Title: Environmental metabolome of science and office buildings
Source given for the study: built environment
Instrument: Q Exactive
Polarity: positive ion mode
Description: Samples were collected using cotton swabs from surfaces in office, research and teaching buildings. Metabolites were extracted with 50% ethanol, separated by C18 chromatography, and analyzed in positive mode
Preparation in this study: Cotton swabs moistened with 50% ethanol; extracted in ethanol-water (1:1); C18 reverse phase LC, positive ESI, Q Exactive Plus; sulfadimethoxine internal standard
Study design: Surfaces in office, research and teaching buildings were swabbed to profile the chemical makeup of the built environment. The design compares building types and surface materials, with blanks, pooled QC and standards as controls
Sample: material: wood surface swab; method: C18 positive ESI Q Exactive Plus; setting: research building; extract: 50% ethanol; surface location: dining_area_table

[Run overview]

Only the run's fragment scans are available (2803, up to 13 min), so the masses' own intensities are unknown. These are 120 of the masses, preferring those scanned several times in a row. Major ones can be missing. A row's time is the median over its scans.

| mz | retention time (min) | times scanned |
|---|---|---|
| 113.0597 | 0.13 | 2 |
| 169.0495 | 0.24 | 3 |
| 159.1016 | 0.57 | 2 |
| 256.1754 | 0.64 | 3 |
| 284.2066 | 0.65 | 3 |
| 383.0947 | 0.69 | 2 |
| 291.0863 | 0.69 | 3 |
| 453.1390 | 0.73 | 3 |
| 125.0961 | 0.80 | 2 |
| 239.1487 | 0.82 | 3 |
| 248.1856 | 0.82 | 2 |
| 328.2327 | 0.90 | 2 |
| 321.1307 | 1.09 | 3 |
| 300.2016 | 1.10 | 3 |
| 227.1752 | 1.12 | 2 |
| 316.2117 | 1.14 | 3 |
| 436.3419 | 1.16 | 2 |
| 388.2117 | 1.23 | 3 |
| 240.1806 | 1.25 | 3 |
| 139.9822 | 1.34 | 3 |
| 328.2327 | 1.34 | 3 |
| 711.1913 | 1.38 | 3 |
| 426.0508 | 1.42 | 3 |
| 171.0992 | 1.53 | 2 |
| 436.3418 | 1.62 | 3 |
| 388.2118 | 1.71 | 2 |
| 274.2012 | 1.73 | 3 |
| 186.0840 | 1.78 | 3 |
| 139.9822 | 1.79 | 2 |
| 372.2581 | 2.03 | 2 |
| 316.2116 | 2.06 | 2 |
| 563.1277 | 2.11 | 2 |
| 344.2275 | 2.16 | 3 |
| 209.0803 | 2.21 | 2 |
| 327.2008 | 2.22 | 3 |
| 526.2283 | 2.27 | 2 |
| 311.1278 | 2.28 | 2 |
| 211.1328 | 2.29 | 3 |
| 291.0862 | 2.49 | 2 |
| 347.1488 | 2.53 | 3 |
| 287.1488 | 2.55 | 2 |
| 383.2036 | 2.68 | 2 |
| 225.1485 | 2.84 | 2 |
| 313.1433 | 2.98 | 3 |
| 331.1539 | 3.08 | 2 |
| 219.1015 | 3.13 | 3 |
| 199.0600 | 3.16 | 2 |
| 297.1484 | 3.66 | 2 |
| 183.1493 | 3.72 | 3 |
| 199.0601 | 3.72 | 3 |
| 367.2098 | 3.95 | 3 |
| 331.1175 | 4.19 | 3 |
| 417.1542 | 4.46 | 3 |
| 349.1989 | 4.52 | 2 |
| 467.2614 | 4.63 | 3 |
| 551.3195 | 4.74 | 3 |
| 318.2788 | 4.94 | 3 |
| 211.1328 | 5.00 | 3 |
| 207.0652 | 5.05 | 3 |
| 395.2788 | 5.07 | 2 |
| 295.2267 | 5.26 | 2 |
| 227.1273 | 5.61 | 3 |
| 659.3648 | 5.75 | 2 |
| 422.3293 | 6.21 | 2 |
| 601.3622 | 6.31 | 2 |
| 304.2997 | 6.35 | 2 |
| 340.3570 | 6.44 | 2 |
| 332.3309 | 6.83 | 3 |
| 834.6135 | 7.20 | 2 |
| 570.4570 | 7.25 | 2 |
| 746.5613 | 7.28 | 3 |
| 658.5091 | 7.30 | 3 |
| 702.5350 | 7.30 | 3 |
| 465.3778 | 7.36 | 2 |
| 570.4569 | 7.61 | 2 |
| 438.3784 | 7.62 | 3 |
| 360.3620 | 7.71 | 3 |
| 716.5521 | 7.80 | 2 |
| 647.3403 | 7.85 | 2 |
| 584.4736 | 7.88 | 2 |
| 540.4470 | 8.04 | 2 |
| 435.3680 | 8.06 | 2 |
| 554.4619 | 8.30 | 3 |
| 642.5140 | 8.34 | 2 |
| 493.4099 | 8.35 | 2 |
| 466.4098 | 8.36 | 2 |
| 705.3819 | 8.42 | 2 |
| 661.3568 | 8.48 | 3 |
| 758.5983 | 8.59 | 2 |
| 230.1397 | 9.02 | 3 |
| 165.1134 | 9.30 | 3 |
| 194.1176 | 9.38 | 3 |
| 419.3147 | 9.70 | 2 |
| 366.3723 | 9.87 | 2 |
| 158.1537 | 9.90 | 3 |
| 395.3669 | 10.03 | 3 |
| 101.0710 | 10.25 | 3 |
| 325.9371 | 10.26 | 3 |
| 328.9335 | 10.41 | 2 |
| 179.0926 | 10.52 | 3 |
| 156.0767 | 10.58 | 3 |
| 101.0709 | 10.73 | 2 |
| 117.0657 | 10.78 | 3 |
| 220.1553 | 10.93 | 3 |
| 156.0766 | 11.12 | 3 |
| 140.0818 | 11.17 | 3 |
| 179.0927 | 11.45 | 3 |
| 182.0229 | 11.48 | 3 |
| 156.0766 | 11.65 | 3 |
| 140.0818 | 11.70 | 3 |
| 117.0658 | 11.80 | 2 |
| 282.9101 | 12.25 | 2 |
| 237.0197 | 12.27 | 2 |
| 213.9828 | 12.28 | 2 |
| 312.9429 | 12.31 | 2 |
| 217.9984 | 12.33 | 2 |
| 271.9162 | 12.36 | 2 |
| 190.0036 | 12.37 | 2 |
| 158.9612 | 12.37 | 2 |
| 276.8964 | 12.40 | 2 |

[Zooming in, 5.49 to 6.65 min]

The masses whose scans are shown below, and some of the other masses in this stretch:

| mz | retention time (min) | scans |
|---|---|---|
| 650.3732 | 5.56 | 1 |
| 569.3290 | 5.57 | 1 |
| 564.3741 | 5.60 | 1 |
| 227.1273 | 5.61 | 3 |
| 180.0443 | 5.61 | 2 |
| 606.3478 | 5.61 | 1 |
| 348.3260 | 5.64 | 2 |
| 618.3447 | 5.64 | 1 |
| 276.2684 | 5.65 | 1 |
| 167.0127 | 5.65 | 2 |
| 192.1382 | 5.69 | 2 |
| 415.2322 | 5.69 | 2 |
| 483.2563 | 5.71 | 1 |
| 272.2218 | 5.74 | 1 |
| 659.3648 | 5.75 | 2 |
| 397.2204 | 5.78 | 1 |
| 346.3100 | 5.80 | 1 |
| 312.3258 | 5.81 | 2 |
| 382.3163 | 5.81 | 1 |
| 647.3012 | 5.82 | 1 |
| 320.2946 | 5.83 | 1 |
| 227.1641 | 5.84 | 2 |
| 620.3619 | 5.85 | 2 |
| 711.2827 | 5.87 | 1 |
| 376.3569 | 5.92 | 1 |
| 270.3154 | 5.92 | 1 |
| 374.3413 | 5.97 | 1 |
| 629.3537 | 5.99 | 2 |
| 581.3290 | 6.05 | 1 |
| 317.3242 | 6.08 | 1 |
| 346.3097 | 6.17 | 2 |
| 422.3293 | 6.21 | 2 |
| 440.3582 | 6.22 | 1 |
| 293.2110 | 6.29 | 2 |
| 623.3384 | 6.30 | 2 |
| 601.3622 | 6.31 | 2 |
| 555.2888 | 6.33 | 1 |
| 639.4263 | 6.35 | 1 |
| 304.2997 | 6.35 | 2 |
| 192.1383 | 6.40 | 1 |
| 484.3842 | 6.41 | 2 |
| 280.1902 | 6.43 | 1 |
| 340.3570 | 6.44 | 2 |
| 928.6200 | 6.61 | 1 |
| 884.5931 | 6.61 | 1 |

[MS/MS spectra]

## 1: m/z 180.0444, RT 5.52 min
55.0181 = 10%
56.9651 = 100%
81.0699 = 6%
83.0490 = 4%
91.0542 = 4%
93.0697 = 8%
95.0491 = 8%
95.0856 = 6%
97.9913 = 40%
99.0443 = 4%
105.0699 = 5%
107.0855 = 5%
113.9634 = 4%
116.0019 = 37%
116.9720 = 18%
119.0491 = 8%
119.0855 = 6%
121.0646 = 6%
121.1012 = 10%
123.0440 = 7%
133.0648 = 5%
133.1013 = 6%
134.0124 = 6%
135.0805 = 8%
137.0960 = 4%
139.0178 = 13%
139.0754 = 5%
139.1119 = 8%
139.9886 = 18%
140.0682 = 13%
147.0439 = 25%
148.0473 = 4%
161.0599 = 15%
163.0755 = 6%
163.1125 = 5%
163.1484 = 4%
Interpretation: Small ions: 55.0181 C3H3O+. No confident formula. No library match.

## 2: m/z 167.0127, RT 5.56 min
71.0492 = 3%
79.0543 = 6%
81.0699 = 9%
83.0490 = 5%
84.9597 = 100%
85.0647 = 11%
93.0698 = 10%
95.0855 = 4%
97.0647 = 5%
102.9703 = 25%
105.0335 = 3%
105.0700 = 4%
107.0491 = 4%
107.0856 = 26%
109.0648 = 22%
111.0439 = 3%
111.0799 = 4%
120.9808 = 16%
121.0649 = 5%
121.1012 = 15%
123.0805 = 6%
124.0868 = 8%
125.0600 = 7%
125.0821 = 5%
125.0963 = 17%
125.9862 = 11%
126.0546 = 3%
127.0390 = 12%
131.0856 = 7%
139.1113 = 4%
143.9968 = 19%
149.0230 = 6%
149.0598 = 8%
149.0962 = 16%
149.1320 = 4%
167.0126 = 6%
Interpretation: Probably not a sample metabolite as such: calcium adduct ion, CaC5H7N2O2+. A better scan would help confirm this.

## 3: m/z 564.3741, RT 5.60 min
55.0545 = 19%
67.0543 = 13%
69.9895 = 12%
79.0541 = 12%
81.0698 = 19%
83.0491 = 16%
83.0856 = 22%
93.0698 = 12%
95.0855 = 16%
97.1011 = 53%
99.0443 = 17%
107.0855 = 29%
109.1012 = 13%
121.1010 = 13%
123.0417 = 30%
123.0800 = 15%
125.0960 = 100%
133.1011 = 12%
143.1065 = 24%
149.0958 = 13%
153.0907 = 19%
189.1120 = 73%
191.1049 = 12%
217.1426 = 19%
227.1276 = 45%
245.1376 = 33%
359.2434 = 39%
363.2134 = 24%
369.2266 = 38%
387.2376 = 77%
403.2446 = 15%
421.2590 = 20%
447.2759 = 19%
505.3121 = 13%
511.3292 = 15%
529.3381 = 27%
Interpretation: Peaks explained: 387.2376 C20H35O7+, 125.0960 C8H13O+. Likely formula C28H50O10 ([M+NH4]+, ion C28H54NO10+).

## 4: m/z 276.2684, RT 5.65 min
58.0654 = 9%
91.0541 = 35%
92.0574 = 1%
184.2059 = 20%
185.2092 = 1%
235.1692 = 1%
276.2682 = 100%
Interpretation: Assigned product ions: 184.2059 C12H26N+, 91.0541 C7H7+, 58.0654 C3H8N+. Ion formula C19H34N+; adduct and structure open. Class: Benzene and substituted derivatives.

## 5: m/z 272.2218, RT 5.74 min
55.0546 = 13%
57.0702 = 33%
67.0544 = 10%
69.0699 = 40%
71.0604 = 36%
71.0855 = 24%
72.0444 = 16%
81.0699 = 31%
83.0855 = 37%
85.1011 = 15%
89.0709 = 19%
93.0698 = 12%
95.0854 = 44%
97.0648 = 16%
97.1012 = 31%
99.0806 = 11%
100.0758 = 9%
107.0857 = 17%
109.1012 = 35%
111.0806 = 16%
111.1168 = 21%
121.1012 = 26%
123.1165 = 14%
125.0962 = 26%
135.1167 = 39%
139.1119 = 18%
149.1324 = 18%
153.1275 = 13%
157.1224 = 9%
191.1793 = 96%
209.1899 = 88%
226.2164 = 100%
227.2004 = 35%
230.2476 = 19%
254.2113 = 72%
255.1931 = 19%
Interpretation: Fragment formulas: 254.2113 C15H28NO2+, 226.2164 C14H28NO+, 209.1899 C14H25O+, 191.1793 C14H23+, 95.0854 C7H11+, 69.0699 C5H9+. Ion formula C15H30NO3+; adduct and structure open.

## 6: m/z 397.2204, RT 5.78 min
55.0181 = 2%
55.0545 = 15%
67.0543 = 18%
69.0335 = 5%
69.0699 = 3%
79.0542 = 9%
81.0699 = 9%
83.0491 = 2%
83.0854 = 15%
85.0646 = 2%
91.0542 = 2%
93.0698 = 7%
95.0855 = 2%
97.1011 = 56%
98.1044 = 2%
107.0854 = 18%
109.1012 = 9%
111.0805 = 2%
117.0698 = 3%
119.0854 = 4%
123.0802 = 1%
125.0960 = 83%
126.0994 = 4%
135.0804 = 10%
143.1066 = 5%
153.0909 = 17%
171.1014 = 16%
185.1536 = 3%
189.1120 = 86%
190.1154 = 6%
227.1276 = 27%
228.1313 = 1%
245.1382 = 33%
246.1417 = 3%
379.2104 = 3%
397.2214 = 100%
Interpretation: Ion formula C21H33O7+; adduct and structure open. Possibly formed in the source.

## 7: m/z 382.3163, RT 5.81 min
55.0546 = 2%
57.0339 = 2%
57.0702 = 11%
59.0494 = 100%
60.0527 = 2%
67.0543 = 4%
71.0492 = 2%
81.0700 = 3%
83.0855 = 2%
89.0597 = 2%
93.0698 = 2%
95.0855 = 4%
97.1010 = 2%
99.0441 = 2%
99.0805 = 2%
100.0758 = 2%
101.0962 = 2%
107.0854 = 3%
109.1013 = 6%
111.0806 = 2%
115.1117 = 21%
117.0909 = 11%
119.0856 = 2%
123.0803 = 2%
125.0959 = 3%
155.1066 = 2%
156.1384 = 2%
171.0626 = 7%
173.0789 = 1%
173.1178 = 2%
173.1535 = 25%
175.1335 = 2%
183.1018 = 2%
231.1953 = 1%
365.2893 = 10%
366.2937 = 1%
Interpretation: Assigned product ions: 173.1535 C10H21O2+, 59.0494 C3H7O+. Likely formula C19H40O6 ([M+NH4]+, ion C19H44NO6+). Class: Organooxygen compounds.
Structure candidates for C19H40O6 [M+NH4]+, most likely first: 5,8,11,14-tetramethyl-4,7,10,13,16-pentaoxaicosan-2-ol, CCCCOCC(C)OCC(C)OCC(C)OCC(C)OCC(C)O 21%; CCCCOC(C)COC(C)COC(C)COC(C)COC(C)CO 10%; CC(C)COC(C)COC(C)COC(C)COC(C)COC(C)CO 6%; not listed 63%

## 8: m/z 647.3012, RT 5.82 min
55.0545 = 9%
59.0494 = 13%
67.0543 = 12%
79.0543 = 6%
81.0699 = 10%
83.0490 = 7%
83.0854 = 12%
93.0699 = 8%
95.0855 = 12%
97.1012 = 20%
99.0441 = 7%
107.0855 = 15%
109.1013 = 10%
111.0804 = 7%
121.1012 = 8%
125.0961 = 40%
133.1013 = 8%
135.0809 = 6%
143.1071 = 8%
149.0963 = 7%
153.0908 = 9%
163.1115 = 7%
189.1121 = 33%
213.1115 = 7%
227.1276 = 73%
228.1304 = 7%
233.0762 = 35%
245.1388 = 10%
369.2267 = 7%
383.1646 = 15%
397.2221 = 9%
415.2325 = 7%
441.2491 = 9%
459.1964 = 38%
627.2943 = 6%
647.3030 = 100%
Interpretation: Small ions: 125.0961 C8H13O+, 107.0855 C8H11+, 97.1012 C7H13+, 83.0854 C6H11+, 59.0494 C3H7O+. No confident formula. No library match.

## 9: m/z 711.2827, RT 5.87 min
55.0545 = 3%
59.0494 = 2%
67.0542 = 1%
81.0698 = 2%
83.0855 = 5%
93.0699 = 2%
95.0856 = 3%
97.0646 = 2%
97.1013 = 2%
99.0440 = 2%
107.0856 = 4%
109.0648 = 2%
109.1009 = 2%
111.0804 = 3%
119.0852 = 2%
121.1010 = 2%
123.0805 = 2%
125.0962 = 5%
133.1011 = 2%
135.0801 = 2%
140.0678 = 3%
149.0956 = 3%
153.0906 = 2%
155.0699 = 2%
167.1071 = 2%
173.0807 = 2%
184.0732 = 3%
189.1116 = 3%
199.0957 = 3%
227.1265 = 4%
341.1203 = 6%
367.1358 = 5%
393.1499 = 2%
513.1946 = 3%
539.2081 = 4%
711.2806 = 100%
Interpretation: Small ions: 125.0962 C8H13O+, 111.0804 C7H11O+, 107.0856 C8H11+, 83.0855 C6H11+, 55.0545 C4H7+. No confident formula. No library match.

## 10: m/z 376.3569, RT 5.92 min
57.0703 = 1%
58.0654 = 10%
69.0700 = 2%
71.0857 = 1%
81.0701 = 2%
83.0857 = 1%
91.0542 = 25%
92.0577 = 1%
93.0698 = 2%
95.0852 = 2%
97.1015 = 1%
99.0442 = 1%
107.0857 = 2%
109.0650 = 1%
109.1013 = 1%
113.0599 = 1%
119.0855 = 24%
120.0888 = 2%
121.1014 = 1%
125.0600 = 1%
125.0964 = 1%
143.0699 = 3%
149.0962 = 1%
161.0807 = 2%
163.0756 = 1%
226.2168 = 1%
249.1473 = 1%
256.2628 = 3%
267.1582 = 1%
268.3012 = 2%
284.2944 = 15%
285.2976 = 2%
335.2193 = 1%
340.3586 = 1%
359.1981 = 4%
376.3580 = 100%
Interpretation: Assigned ions: 284.2944 C18H38NO+, 119.0855 C9H11+, 91.0542 C7H7+. Likely formula C25H46NO ([M]+, ion C25H46NO+).
Structure candidates for C25H46NO [M]+, most likely first: C[N+](C)(CCCCCCCCCCCCCCCCO)Cc1ccccc1 (in silico) 17%; not listed 83%

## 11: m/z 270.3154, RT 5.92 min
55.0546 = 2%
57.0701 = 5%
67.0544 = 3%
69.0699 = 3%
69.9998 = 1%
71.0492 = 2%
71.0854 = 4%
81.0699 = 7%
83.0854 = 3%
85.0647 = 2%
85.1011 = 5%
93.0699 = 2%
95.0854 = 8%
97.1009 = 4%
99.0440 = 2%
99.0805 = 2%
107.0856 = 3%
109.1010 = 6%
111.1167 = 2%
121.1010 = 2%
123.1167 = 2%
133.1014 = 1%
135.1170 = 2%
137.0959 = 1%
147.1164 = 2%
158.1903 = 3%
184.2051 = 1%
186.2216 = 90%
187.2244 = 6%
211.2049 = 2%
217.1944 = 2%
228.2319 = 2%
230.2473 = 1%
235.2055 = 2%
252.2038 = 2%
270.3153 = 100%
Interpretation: Assigned ions: 186.2216 C12H28N+, 97.1009 C7H13+, 85.1011 C6H13+, 57.0701 C4H9+. Ion formula C18H40N+; adduct and structure open.

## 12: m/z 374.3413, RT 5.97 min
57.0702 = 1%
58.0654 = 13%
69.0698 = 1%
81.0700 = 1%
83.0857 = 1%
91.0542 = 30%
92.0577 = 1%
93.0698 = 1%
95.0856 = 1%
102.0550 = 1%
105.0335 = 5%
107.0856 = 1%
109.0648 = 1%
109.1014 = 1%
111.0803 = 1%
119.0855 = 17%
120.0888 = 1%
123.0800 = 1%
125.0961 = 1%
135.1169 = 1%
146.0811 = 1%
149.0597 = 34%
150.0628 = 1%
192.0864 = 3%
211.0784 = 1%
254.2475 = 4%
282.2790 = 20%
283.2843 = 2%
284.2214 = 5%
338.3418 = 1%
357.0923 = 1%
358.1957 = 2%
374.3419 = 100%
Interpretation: Assigned ions: 282.2790 C18H36NO+, 254.2475 C16H32NO+, 119.0855 C9H11+, 105.0335 C7H5O+, 91.0542 C7H7+, 58.0654 C3H8N+. Likely formula C25H44NO ([M]+, ion C25H44NO+). Class: Benzene and substituted derivatives.
Structure candidates for C25H44NO [M]+, most likely first: CC(=O)CCCCCCCCCCCCCC[N+](C)(C)Cc1ccccc1 (in silico) 14%; not listed 86%

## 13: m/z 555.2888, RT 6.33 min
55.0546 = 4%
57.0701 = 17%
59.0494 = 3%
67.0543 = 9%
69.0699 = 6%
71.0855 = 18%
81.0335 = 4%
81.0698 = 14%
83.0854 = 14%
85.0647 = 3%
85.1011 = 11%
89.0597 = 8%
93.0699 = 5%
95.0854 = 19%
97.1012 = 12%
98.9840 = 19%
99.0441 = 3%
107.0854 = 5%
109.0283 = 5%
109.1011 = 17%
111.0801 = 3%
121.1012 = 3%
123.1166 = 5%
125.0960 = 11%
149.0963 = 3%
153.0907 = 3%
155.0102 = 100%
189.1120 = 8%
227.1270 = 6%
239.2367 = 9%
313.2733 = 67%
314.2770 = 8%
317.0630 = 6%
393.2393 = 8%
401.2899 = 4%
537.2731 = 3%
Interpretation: Small ions: 109.1011 C8H13+, 95.0854 C7H11+, 83.0854 C6H11+, 71.0855 C5H11+, 57.0701 C4H9+. No confident formula. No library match.

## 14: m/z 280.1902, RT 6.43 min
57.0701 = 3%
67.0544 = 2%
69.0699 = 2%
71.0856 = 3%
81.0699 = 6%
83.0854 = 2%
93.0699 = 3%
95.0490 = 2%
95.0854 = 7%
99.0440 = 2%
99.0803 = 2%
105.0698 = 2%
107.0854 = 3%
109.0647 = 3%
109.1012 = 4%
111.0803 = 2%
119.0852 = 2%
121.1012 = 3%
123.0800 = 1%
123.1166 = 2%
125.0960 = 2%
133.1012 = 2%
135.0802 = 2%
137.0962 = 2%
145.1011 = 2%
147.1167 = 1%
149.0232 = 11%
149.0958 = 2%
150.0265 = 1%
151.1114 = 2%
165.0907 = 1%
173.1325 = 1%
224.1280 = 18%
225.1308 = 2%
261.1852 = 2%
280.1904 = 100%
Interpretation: Mass differences fit C4H8 to 224.1280. Fragment formulas: 224.1280 C12H18NO3+, 149.0232 C8H5O3+, 95.0854 C7H11+, 81.0699 C6H9+. Ion formula probably C16H26NO3+.

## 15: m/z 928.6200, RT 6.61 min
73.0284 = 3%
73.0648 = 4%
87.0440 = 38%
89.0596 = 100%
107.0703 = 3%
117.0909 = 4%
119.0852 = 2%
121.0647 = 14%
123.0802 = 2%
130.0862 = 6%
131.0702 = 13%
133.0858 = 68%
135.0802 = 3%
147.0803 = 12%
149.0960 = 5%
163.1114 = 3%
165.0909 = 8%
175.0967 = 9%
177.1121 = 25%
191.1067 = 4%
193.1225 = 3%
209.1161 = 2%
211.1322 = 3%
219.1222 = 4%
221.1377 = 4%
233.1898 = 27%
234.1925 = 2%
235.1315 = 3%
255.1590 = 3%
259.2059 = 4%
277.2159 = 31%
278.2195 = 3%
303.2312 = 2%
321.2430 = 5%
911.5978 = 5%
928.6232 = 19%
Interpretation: Peaks explained: 133.0858 C6H13O3+, 89.0596 C4H9O2+, 87.0440 C4H7O2+. [M+NH4]+ of C46H86O17; a weak lead is CC(C)(C)CC(C)(C)c1ccc(OCCOCCOCCOCCOCCOCCOCCOCCOCCOCCOCCOCCOCCOCCOCCOCCO)cc1 or something close to it.
Structure candidates for C46H86O17 [M+NH4]+, most likely first: CC(C)(C)CC(C)(C)c1ccc(OCCOCCOCCOCCOCCOCCOCCOCCOCCOCCOCCOCCOCCOCCOCCOCCO)cc1 32%; CCCCCCCCc1ccc(OCCOCCOCCOCCOCCOCCOCCOCCOCCOCCOCCOCCOCCOCCOCCOCCO)cc1 14%; not listed 54%

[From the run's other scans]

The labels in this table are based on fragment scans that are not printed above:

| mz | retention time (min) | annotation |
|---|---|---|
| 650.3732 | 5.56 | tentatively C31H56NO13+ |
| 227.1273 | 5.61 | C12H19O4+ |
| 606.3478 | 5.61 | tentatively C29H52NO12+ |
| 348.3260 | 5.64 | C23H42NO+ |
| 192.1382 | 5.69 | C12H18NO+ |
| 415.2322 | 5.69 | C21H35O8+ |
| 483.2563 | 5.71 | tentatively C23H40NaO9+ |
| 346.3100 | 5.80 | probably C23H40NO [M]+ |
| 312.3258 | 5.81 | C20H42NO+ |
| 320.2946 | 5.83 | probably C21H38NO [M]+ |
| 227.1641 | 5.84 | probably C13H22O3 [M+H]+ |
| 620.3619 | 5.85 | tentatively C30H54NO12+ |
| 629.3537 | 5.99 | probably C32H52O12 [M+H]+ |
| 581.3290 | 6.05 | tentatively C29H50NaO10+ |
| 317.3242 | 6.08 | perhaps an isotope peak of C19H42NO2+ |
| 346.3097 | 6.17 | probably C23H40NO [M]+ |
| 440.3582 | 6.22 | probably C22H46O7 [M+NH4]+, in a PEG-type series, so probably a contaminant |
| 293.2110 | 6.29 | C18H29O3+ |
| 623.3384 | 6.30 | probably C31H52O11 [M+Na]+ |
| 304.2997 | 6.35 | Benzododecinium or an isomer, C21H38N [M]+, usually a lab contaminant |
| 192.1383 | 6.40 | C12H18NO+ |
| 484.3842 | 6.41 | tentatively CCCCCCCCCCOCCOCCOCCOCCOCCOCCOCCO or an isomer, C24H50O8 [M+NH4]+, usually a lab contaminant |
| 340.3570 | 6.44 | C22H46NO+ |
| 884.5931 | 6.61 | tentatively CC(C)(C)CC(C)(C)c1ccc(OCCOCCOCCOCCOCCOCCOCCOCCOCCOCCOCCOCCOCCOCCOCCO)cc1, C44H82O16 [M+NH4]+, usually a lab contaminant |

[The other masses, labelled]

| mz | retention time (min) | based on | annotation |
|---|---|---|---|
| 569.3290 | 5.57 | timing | probably [M+Na]+ of the molecule that gives 564.3741 (C28H50O10) |
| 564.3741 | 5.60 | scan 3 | probably C28H50O10 [M+NH4]+ |
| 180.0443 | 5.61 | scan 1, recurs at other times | unknown (perhaps background, or a peak's tail) |
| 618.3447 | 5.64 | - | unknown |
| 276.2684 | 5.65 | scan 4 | C19H34N+ |
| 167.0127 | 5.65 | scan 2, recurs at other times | probably a calcium adduct ion (perhaps background, or a peak's tail) |
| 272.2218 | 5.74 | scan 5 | C15H30NO3+ |
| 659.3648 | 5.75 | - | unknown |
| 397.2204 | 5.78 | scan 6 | probably C21H33O7+ |
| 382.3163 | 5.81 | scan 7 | probably C19H40O6 [M+NH4]+, in a PEG-type series, so probably a contaminant |
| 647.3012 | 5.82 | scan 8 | unknown |
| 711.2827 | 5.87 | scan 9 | unknown |
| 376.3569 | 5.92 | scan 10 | probably C25H46NO [M]+ |
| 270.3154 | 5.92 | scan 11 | C18H40N+ |
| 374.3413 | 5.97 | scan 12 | probably C25H44NO [M]+ |
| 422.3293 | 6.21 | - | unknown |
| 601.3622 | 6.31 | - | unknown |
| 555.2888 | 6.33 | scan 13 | unknown |
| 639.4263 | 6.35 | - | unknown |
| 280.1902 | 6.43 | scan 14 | tentatively C16H26NO3+ |
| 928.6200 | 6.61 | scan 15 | tentatively CC(C)(C)CC(C)(C)c1ccc(OCCOCCOCCOCCOCCOCCOCCOCCOCCOCCOCCOCCOCCOCCOCCOCCO)cc1 or an isomer, C46H86O17 [M+NH4]+, usually a lab contaminant |

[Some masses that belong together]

- At 5.60 min, 2 masses probably come from one molecule, C28H50O10: 564.3741 [M+NH4]+ and 569.3290 [M+Na]+.